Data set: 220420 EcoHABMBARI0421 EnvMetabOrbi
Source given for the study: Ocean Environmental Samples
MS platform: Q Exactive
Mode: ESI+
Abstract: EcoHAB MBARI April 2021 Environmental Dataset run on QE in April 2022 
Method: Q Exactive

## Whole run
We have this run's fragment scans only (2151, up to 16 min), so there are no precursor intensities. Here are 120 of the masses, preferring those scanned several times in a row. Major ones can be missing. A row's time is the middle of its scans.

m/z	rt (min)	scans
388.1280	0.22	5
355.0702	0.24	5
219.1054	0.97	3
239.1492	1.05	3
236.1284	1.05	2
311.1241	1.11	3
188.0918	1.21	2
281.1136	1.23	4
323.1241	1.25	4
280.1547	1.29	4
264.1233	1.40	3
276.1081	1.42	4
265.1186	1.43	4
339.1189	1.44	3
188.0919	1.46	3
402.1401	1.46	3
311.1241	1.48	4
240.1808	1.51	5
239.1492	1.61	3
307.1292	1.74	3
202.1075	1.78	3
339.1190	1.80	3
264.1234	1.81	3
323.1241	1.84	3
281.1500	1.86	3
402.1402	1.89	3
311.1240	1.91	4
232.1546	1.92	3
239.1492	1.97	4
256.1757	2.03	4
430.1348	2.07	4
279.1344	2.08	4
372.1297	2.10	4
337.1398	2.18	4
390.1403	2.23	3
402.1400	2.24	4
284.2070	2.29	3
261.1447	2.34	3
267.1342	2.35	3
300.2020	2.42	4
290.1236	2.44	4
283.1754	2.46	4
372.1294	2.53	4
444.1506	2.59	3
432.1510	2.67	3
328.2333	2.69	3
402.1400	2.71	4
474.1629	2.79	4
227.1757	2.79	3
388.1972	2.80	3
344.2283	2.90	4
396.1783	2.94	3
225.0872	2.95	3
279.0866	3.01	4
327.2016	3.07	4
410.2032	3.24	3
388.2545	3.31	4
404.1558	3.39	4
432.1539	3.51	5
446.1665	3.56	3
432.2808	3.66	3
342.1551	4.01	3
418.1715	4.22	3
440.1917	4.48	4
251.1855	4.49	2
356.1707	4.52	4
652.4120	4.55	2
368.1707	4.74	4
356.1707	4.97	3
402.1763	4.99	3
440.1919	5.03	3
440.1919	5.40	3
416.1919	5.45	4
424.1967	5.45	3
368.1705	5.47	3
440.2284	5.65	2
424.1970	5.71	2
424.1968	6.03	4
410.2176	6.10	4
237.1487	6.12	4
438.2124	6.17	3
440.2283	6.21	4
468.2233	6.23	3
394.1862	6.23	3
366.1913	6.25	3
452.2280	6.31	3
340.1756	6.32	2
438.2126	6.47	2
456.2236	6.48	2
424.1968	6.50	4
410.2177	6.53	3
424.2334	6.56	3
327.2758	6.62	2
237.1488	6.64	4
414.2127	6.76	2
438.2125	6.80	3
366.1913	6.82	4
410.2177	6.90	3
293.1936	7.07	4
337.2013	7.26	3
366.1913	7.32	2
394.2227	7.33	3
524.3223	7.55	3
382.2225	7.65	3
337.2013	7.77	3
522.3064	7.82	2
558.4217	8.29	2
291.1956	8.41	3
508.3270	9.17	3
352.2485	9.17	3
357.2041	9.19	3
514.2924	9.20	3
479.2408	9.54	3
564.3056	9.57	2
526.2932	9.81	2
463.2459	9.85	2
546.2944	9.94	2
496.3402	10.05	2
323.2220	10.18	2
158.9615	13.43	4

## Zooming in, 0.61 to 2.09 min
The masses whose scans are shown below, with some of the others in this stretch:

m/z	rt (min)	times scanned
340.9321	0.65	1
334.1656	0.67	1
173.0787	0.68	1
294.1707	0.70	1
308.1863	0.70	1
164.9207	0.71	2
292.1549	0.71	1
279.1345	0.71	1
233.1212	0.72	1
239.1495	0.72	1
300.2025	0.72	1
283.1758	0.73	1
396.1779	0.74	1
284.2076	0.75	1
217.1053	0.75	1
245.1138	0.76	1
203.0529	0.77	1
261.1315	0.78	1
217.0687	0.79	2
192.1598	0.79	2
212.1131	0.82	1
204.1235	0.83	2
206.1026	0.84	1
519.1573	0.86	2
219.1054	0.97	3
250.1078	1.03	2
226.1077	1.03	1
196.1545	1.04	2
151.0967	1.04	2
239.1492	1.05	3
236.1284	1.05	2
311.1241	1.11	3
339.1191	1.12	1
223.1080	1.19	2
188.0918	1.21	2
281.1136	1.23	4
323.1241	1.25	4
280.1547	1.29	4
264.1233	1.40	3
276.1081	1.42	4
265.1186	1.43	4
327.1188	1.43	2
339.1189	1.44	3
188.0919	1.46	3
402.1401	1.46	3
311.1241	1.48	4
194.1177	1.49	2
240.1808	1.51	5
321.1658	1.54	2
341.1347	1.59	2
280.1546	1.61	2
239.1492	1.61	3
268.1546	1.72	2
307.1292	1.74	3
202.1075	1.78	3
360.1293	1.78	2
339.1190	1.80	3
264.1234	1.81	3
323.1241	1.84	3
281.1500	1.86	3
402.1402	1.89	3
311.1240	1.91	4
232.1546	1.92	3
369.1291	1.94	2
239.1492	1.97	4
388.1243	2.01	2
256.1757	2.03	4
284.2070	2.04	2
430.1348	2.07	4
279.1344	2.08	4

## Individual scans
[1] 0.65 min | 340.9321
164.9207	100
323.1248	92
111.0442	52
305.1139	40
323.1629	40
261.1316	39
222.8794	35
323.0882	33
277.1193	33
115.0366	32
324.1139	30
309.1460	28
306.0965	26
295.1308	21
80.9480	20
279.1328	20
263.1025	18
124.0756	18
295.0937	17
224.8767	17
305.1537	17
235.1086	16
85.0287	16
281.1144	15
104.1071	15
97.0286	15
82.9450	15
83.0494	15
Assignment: Likely inorganic or metal-containing ion. This scan alone may not settle the call.

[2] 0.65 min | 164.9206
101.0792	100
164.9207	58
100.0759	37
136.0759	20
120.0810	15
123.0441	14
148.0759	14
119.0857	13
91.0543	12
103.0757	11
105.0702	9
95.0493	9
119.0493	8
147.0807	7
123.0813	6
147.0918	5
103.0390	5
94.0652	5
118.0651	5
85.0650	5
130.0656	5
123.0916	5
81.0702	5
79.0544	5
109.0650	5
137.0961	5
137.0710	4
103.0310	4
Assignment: Unassigned.

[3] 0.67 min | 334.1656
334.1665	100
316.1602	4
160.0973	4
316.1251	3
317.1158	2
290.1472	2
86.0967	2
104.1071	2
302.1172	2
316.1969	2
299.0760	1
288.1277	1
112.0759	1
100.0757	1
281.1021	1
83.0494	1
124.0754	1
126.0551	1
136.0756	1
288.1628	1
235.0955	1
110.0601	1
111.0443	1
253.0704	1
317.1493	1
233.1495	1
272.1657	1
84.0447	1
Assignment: Small ions: 160.0973 C7H14NO3+, 112.0759 C6H10NO+, 104.1071 C5H14NO+, 100.0757 C5H10NO+, 86.0967 C5H12N+.

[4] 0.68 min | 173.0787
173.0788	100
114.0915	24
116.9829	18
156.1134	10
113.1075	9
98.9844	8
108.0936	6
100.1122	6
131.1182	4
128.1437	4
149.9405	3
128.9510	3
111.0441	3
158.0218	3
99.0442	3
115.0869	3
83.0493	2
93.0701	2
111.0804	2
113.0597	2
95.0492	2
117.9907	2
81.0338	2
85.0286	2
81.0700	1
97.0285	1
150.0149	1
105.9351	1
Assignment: Tentative composition C6H14NaO4+. This spectrum alone may not be enough to confirm it.

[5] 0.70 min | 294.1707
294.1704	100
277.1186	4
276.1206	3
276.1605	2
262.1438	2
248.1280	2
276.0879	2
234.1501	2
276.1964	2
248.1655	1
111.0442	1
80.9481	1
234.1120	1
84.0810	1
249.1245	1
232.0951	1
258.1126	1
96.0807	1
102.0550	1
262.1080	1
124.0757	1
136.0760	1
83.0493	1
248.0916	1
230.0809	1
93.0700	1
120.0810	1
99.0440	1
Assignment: Fragment formulas: 276.1605 C16H22NO3+, 262.1438 C15H20NO3+. Tentative composition C16H24NO4+.

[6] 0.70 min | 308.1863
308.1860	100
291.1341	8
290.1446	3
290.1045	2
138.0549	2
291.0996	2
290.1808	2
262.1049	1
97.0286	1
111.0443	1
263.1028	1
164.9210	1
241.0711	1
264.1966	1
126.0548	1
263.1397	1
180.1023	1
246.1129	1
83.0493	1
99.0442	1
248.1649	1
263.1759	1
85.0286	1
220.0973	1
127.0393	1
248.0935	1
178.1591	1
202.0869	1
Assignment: Tentative composition C17H26NO4+. This scan alone may not settle the call.

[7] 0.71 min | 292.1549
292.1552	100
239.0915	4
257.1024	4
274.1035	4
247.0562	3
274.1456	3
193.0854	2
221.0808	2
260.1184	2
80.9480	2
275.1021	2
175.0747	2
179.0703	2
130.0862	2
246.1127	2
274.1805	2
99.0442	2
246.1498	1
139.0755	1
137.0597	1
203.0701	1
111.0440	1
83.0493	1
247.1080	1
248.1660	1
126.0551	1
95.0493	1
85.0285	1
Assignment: Assigned ions: 221.0808 C12H13O4+, 193.0854 C11H13O3+. Tentative composition C16H22NO4+.

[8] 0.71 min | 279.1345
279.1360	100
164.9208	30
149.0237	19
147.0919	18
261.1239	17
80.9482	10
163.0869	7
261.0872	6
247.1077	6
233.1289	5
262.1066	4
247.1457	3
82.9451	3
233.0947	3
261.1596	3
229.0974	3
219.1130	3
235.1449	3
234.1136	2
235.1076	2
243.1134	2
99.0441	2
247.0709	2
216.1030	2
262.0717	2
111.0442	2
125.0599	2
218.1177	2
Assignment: Precursor loses H2O to 261.1239, CH4O to 247.1077, CH2O2 to 233.1289, C5H8O4 to 147.0919. Small ions: 147.0919 C9H11N2+, 125.0599 C7H9O2+, 111.0442 C6H7O2+, 99.0441 C5H7O2+.

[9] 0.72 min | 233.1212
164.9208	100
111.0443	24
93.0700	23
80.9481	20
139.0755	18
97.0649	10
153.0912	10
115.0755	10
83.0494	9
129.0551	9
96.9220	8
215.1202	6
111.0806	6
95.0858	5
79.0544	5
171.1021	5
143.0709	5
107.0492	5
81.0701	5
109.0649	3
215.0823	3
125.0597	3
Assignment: Small ions: 129.0551 C6H9O3+, 115.0755 C6H11O2+, 111.0806 C7H11O+, 97.0649 C6H9O+, 83.0494 C5H7O+.

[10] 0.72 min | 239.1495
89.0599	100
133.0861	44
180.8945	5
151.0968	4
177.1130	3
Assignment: Assigned product ions: 133.0861 C6H13O3+, 89.0599 C4H9O2+. [M+H]+ of C10H22O6, probably pentaethylene glycol, OCCOCCOCCOCCOCCO. Likely class: Organooxygen compounds.
Chance of each structure for C10H22O6 [M+H]+: pentaethylene glycol, OCCOCCOCCOCCOCCO: 84% | other: 16%

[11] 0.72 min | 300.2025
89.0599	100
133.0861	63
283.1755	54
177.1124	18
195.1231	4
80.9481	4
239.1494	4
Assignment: Best structure, with high confidence: Hexaethylene glycol, OCCOCCOCCOCCOCCOCCO (C12H26O7, [M+NH4]+). Likely class: Organooxygen compounds.
Chance of each structure for C12H26O7 [M+NH4]+: Hexaethylene glycol, OCCOCCOCCOCCOCCOCCO: 94% | other: 6%

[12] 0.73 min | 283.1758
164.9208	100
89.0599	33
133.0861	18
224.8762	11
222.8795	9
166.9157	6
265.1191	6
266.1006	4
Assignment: Elutes with scan 11, and the two masses fit one molecule, C12H26O7, as [M+NH4]+ there and [M+H]+ here. So this ion is probably C12H27O7+.

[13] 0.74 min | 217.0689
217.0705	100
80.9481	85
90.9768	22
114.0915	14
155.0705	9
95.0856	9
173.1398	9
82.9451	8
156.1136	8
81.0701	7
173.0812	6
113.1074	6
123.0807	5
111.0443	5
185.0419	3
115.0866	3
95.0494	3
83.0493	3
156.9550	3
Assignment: Tentative composition C7H14NaO6+. This scan alone may not settle the call.

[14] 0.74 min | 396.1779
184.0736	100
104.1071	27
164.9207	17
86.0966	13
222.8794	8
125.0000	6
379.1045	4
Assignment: Assigned product ions: 184.0736 C5H15NO4P+, 104.1071 C5H14NO+. A weak lead: LPC 8:2;O, C16H30NO8P, [M+H]+.

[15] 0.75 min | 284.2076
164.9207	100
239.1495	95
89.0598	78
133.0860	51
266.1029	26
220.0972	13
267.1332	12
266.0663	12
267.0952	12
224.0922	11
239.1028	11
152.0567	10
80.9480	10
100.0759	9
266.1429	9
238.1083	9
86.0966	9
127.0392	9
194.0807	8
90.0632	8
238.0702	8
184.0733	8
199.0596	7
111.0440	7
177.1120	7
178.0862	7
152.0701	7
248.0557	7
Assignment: Likely formula C12H26O6 ([M+NH4]+, ion C12H30NO6+). Likely class: Organooxygen compounds. This scan alone may not settle the call.
Chance of each structure for C12H26O6 [M+NH4]+: 3,6,9,12,15-Pentaoxaheptadecan-1-ol, CCOCCOCCOCCOCCOCCO: 49% | other: 51%

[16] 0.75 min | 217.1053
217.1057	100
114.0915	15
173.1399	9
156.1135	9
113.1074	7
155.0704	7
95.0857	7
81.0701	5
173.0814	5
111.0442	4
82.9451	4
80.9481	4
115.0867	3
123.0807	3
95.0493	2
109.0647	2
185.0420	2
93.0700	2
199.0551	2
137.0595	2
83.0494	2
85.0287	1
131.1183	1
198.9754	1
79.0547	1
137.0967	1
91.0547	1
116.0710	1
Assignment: Tentative composition C9H14N4NaO+. This spectrum alone may not be enough to confirm it.
Chance of each structure for C9H14N4O [M+Na]+: Azimexon, CC(C)(N1CC1C#N)N1CC1C(N)=O: 42% | other: 58%

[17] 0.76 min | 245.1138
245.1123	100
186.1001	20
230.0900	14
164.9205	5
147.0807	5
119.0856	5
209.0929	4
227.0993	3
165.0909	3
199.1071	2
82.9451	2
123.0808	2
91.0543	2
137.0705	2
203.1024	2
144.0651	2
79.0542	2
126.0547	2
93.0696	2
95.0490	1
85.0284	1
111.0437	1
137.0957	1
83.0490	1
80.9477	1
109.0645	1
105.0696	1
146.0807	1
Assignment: Tentatively palythine, COC1C(=N)CC(O)(CO)CC1=NCC(=O)O or a related isomer (C10H16N2O5, [M+H]+). Likely class: Carboxylic acids and derivatives.
Chance of each structure for C10H16N2O5 [M+H]+: palythine, COC1C(=N)CC(O)(CO)CC1=NCC(=O)O: 40% | other: 60%

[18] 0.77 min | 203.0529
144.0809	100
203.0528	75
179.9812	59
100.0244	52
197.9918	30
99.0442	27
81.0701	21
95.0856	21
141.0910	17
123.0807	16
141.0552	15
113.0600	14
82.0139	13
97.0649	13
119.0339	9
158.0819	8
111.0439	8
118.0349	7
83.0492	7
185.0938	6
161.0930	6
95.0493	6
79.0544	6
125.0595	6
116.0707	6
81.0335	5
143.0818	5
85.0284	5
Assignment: Tentative composition C6H12NaO6+. This spectrum alone may not be enough to confirm it. Much of the strong signal is not assigned to this ion.

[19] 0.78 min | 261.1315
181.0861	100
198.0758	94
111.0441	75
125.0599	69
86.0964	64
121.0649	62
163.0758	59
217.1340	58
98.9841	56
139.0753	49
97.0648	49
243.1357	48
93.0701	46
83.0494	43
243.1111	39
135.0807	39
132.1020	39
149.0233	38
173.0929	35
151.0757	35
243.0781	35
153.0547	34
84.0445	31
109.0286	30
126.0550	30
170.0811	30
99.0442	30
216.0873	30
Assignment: Comes out with scan 10, and the two masses fit one molecule, C10H22O6, as [M+H]+ there and [M+Na]+ here. Without that clue: Small ions: 125.0599 C7H9O2+, 121.0649 C8H9O+, 111.0441 C6H7O2+, 97.0648 C6H9O+, 86.0964 C5H12N+.

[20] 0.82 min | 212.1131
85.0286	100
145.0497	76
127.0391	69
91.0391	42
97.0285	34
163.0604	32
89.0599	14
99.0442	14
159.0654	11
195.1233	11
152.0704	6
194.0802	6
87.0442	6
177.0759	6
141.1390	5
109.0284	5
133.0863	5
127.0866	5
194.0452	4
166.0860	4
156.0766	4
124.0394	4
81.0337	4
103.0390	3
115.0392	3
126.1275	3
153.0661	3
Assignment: Likely formula C7H14O6 ([M+NH4]+, ion C7H18NO6+). Likely class: Organooxygen compounds.
Chance of each structure for C7H14O6 [M+NH4]+: Methyl beta-galactoside, COC1OC(CO)C(O)C(O)C1O: 50% | 1-(5-hydroxy-4-methoxy-1,3-dioxan-2-yl)ethane-1,2-diol, COC1OC(C(O)CO)OCC1O: 11% | other: 39%

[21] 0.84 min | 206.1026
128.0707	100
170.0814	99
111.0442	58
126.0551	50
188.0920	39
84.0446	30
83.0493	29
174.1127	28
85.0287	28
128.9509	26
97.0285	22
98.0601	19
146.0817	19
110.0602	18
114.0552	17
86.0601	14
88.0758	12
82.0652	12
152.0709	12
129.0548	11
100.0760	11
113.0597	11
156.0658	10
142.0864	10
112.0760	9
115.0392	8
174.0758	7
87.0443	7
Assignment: Fragments: 170.0814 C8H12NO3+, 128.0707 C6H10NO2+, 126.0551 C6H8NO2+, 111.0442 C6H7O2+. Likely formula C8H15NO5 ([M+H]+, ion C8H16NO5+).

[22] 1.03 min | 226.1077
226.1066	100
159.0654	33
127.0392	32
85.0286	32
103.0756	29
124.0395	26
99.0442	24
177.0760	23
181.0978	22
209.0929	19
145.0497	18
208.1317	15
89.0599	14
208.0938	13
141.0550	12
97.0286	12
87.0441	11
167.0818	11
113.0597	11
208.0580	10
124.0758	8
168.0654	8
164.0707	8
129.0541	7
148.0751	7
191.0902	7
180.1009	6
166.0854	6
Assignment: Formula C11H15NO4 ([M+H]+), rings plus double bonds: 5. No structure assigned.

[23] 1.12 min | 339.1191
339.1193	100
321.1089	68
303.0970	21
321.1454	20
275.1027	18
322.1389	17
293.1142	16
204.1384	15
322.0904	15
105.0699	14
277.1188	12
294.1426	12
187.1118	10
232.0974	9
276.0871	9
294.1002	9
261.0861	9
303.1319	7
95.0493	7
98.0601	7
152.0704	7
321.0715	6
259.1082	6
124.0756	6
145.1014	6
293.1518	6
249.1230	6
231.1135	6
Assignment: Assigned product ions: 321.1089 C15H17N2O6+, 303.0970 C15H15N2O5+. Likely formula C15H18N2O7 ([M+H]+, ion C15H19N2O7+).

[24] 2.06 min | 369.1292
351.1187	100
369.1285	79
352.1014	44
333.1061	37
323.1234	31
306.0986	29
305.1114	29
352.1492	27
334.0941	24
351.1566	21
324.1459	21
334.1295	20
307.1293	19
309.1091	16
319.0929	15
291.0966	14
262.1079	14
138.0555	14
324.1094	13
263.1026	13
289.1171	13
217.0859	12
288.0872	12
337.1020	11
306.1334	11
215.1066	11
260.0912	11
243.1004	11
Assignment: The ion is C16H21N2O8+.

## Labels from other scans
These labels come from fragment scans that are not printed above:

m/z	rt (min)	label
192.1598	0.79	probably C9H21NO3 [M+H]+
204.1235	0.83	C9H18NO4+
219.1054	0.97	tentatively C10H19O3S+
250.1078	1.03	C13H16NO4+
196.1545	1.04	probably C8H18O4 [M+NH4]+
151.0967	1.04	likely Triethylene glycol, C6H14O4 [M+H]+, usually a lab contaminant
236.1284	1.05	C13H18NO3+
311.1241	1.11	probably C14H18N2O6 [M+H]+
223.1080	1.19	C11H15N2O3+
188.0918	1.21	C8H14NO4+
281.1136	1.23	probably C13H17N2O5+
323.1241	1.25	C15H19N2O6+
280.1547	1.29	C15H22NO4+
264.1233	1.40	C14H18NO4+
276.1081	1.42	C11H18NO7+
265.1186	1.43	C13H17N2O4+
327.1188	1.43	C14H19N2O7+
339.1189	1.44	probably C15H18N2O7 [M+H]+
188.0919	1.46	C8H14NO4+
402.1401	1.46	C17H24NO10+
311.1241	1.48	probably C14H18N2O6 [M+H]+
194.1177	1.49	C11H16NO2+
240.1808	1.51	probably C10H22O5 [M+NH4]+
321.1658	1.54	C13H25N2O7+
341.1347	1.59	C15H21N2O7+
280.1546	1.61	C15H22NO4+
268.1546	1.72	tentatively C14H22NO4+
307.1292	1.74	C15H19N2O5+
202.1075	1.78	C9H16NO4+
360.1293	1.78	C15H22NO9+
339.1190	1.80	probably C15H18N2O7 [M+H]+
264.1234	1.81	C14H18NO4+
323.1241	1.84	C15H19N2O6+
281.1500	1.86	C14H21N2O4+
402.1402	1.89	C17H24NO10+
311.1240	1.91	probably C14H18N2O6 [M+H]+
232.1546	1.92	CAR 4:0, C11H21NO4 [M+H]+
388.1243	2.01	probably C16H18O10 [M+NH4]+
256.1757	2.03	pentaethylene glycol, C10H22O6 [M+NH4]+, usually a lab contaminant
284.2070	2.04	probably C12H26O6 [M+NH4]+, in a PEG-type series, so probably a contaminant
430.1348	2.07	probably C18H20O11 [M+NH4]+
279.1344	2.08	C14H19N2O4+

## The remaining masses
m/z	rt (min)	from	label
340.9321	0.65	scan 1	probably an inorganic or metal-containing ion
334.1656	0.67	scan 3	unlabelled
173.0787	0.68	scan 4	tentatively C6H14NaO4+
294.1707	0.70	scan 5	tentatively C16H24NO4+
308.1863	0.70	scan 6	tentatively C17H26NO4+
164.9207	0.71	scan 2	unlabelled
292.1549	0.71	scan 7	tentatively C16H22NO4+
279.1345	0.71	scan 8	unlabelled
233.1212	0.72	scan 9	unlabelled
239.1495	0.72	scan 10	likely pentaethylene glycol, C10H22O6 [M+H]+, usually a lab contaminant
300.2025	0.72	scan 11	Hexaethylene glycol, C12H26O7 [M+NH4]+, usually a lab contaminant
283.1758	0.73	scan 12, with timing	probably [M+H]+ of the molecule that gives 300.2025 (Hexaethylene glycol), usually a lab contaminant
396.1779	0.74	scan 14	tentatively LPC 8:2;O, C16H30NO8P [M+H]+
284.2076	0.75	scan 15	probably C12H26O6 [M+NH4]+
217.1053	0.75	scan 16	tentatively C9H14N4NaO+
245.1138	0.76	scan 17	tentatively palythine or an isomer, C10H16N2O5 [M+H]+
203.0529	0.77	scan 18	tentatively C6H12NaO6+ (the spectrum may be mixed)
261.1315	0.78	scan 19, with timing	probably [M+Na]+ of the molecule that gives 239.1495 (likely pentaethylene glycol), usually a lab contaminant
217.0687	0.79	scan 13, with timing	probably [M+Na]+ of the molecule that gives 212.1131 (C7H14O6)
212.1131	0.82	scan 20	probably C7H14O6 [M+NH4]+
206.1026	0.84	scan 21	probably C8H15NO5 [M+H]+
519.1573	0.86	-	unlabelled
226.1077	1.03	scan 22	probably C11H15NO4 [M+H]+
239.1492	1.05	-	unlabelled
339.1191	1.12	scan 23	probably C15H18N2O7 [M+H]+
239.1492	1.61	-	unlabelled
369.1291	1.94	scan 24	C16H21N2O8+
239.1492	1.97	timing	probably [M+H]+ of the molecule that gives 256.1757 (pentaethylene glycol), usually a lab contaminant

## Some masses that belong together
- At 0.72 min, 2 masses probably come from one molecule, likely pentaethylene glycol (C10H22O6), usually a lab contaminant: 239.1495 [M+H]+ and 261.1315 [M+Na]+.
- At 0.72 min, 2 masses probably come from one molecule, Hexaethylene glycol (C12H26O7), usually a lab contaminant: 300.2025 [M+NH4]+ and 283.1758 [M+H]+.
- At 0.82 min, 2 masses probably come from one molecule, C7H14O6: 212.1131 [M+NH4]+ and 217.0687 [M+Na]+.
- At 2.03 min, 2 masses probably come from one molecule, pentaethylene glycol (C10H22O6), usually a lab contaminant: 256.1757 [M+NH4]+ and 239.1492 [M+H]+.